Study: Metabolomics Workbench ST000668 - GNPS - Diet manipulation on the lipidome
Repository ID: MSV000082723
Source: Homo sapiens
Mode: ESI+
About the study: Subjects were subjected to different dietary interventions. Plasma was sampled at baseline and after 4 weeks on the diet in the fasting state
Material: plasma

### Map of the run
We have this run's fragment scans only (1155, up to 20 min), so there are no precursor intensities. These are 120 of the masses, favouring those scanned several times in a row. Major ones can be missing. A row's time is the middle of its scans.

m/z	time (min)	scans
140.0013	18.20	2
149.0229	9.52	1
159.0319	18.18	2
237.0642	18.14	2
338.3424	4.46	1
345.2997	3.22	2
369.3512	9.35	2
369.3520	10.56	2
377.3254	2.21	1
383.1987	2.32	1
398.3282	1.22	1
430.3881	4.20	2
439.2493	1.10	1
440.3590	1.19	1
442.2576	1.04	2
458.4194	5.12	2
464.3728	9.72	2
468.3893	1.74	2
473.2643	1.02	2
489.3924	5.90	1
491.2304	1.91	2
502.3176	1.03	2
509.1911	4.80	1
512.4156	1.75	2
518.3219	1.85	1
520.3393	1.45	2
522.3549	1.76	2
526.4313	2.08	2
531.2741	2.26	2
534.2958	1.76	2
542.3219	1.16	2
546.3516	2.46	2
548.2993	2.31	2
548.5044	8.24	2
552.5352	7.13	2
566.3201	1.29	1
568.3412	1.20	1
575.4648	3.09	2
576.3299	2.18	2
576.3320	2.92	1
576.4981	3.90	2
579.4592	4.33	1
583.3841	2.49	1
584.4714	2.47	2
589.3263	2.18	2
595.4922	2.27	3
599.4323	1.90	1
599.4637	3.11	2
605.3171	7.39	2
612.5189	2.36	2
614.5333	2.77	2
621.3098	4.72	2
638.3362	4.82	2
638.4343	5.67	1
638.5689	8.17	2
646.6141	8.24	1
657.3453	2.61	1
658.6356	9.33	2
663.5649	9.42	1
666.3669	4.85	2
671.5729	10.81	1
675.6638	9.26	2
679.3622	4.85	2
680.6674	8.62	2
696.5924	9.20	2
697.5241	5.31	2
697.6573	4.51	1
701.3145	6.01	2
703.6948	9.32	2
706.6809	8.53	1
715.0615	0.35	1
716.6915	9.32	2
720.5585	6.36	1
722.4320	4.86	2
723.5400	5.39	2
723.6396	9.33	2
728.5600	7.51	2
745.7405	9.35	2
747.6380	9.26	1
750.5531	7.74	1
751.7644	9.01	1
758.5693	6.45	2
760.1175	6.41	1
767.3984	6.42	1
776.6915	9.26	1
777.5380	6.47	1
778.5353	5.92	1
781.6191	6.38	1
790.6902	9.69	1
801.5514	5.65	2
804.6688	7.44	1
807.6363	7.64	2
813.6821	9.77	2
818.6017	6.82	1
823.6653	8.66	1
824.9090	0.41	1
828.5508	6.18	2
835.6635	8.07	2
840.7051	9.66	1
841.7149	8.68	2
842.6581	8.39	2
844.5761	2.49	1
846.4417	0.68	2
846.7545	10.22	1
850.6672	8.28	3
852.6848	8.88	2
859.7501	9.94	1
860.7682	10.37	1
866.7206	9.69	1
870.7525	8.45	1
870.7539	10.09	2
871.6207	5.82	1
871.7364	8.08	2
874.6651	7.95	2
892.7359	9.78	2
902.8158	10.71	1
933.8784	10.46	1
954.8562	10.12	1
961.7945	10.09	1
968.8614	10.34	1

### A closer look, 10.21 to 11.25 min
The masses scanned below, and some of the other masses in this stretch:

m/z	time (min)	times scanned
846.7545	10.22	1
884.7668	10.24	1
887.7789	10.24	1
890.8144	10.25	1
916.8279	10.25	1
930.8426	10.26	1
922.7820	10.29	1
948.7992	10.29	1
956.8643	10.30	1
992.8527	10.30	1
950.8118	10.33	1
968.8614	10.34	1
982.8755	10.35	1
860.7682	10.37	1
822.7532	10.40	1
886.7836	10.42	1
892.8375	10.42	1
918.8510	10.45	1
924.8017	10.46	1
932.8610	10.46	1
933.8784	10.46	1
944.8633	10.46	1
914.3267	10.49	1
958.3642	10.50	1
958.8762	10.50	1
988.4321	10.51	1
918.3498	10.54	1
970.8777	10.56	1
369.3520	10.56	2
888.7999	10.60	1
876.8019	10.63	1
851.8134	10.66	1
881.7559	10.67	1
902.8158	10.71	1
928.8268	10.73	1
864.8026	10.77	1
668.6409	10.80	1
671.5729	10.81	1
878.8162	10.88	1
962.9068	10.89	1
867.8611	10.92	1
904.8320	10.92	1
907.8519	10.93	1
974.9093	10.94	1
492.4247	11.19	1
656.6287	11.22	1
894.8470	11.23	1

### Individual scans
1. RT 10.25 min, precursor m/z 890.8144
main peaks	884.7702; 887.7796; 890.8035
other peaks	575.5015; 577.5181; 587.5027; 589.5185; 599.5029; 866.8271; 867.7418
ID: Ion formula probably C56H108NO6+. This scan alone may not settle the call. Much of the strong signal is not assigned to this ion.

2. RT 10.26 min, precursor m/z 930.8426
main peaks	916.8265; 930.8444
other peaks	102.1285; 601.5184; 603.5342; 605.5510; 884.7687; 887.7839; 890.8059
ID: Ion formula C59H112NO6+; adduct and structure open. This scan alone may not settle the call.

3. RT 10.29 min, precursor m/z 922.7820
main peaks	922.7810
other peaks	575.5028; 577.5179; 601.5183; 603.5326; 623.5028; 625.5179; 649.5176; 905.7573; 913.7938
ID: Ion formula C59H104NO6+; adduct and structure open. Estimated probability 1.00. Likely class: Glycerolipids.
Fragment ions:
922.7810 precursor
905.7573 C59H101O6+ (NH3 lost)
649.5176 C43H69O4+
625.5179 C41H69O4+
623.5028 C41H67O4+
603.5326 C39H71O4+
601.5183 C39H69O4+
577.5179 C37H69O4+
575.5028 C37H67O4+

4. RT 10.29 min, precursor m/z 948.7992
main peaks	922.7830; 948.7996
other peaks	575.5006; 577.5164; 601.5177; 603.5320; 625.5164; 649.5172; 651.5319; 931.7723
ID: Ion formula C61H106NO6+; adduct and structure open. Estimated probability 1.00. Likely class: Glycerolipids.
Fragment ions:
948.7996 precursor
931.7723 C61H103O6+ (NH3 lost)
922.7830 C59H104NO6+ (C2H2 lost)
651.5319 C43H71O4+
649.5172 C43H69O4+
625.5164 C41H69O4+
603.5320 C39H71O4+
601.5177 C39H69O4+
577.5164 C37H69O4+
575.5006 C37H67O4+

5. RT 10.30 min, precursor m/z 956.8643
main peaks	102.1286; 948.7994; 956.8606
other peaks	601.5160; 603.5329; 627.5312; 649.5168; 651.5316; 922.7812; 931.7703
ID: Ion formula C61H114NO6+; adduct and structure open.

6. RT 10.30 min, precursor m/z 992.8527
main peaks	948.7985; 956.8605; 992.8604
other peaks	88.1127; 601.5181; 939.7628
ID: Ion formula probably C64H112NO6+. What was isolated is the M+2 isotope of that ion.

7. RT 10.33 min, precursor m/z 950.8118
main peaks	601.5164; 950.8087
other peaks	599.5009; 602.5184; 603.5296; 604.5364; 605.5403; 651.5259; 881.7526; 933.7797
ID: Not annotated.

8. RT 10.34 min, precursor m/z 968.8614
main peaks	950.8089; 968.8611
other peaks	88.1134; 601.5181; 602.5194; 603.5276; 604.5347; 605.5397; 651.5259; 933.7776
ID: Ion formula probably C62H114NO6+.

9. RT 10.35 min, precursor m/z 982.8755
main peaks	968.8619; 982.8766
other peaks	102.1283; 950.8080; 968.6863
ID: Ion formula probably C63H116NO6+. This scan alone may not settle the call. Estimated probability 0.79.
Fragment ions:
982.8766 precursor
968.8619 C62H114NO6+ (CH2 lost)

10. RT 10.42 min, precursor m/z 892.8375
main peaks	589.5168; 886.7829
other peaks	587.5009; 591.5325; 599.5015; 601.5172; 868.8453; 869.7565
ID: Ion formula probably C56H110NO6+. This scan alone may not settle the call. Much of the strong signal is not assigned to this ion.

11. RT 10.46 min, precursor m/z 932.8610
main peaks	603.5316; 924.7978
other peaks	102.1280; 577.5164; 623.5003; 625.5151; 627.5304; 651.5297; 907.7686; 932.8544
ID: Ion formula C59H114NO6+; adduct and structure open. Much of the strong signal is not assigned to this ion.

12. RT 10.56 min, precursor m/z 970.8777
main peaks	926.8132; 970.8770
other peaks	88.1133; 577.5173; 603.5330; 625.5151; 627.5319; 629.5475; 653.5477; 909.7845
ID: Ion formula C62H116NO6+; adduct and structure open. Estimated probability 0.91. Likely class: Glycerolipids.
Fragment ions:
970.8770 precursor
926.8132 C59H108NO6+ (C3H8 lost)
629.5475 C41H73O4+
627.5319 C41H71O4+
603.5330 C39H71O4+
577.5173 C37H69O4+

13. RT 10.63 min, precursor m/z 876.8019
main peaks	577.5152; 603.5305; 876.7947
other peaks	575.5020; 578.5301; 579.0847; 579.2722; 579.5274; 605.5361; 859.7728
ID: Lipid: TG 52:2 (C55H102O6, [M+NH4]+). Sum composition; the individual chains are not resolved.
Fragment ions:
876.7947 precursor
859.7728 C55H103O6+ (NH3 lost)
575.5020 C37H67O4+

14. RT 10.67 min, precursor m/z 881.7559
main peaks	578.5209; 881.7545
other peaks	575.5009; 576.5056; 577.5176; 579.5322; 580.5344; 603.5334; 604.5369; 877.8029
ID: Comes out with scan 13, and the two masses fit one molecule, C55H102O6, as [M+NH4]+ there and [M+Na]+ here. That would make the ion C55H102NaO6+.

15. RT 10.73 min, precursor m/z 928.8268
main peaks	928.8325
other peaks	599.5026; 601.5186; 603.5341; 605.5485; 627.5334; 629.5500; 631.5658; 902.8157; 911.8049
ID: Ion formula C59H110NO6+; adduct and structure open. Estimated probability 1.00. Likely class: Glycerolipids.
Fragment ions:
928.8325 precursor
911.8049 C59H107O6+ (NH3 lost)
902.8157 C57H108NO6+ (C2H2 lost)
631.5658 C41H75O4+
629.5500 C41H73O4+
627.5334 C41H71O4+
605.5485 C39H73O4+
603.5341 C39H71O4+
601.5186 C39H69O4+
599.5026 C39H67O4+

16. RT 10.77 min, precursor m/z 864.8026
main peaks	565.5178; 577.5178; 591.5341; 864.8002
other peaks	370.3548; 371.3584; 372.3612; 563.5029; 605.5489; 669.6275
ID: Ion formula C54H106NO6+; adduct and structure open. Estimated probability 1.00. Likely class: Glycerolipids.
Fragment ions:
864.8002 precursor
605.5489 C39H73O4+
591.5341 C38H71O4+
577.5178 C37H69O4+
565.5178 C36H69O4+
563.5029 C36H67O4+

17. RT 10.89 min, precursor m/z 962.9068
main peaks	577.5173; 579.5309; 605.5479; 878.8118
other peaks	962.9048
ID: Ion formula C61H120NO6+; adduct and structure open. Estimated probability 0.98. Likely class: Glycerolipids.
Fragment ions:
962.9048 precursor
878.8118 C55H108NO6+ (C6H12 lost)
605.5479 C39H73O4+
577.5173 C37H69O4+

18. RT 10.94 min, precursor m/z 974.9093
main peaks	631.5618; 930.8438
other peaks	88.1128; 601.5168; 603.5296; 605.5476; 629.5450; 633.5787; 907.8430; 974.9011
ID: Ion formula C62H120NO6+; adduct and structure open. Estimated probability 0.92. Likely class: Glycerolipids.
Fragment ions:
974.9011 precursor
930.8438 C59H112NO6+ (C3H8 lost)
907.8430 C61H111O4+
633.5787 C41H77O4+

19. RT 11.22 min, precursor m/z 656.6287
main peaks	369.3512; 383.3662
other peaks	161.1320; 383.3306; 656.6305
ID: Tentative: Cholesterol margarate (C44H78O2, [M+NH4]+), CCCCCCCCCCCCCCCCC(=O)OC1CCC2(C)C(=CCC3C2CCC2(C)C(C(C)CCCC(C)C)CCC32)C1, or a close isomer. The spectrum does not place double bonds or branches. Belongs to Lipids and lipid-like molecules > Steroids and steroid derivatives.
Fragment ions:
656.6305 precursor
383.3662 C28H47+
369.3512 C27H45+
161.1320 C12H17+

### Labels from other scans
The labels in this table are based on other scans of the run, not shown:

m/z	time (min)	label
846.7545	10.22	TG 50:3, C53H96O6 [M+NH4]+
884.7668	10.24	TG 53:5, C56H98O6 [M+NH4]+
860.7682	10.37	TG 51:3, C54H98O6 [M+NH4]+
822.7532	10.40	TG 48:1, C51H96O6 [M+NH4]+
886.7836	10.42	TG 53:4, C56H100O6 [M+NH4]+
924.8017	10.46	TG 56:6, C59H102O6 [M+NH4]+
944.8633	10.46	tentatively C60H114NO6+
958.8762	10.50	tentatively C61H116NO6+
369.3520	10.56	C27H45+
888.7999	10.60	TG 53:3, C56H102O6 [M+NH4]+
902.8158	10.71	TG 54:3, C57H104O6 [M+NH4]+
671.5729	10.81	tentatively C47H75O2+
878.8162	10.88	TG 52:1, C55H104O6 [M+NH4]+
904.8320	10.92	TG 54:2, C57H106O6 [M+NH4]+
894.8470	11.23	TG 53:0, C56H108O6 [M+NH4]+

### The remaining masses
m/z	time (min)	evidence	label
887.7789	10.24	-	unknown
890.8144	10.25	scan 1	tentatively C56H108NO6+ (the spectrum may be mixed)
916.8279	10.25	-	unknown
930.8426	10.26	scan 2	probably C59H112NO6+
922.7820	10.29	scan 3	C59H104NO6+
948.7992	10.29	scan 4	C61H106NO6+
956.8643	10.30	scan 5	probably C61H114NO6+
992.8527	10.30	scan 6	perhaps an isotope peak of C64H112NO6+
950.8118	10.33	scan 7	unknown
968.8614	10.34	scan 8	tentatively C62H114NO6+
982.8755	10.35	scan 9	tentatively C63H116NO6+
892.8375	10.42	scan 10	tentatively C56H110NO6+ (the spectrum may be mixed)
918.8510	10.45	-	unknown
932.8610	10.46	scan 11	probably C59H114NO6+ (the spectrum may be mixed)
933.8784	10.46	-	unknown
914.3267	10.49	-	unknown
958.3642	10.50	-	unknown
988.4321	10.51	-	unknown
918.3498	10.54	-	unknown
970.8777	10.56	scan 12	C62H116NO6+
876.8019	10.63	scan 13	TG 52:2, C55H102O6 [M+NH4]+
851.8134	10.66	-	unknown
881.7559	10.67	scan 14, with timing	probably [M+Na]+ of the molecule that gives 876.8019 (TG 52:2)
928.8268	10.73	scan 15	C59H110NO6+
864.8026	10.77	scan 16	C54H106NO6+
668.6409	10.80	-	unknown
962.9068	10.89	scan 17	C61H120NO6+
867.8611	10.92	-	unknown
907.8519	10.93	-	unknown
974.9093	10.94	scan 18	C62H120NO6+
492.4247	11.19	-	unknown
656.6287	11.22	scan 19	tentatively Cholesterol margarate or an isomer, C44H78O2 [M+NH4]+, often an added standard

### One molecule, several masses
- At 10.63 min, 2 masses probably come from one molecule, TG 52:2 (C55H102O6): 876.8019 [M+NH4]+ and 881.7559 [M+Na]+.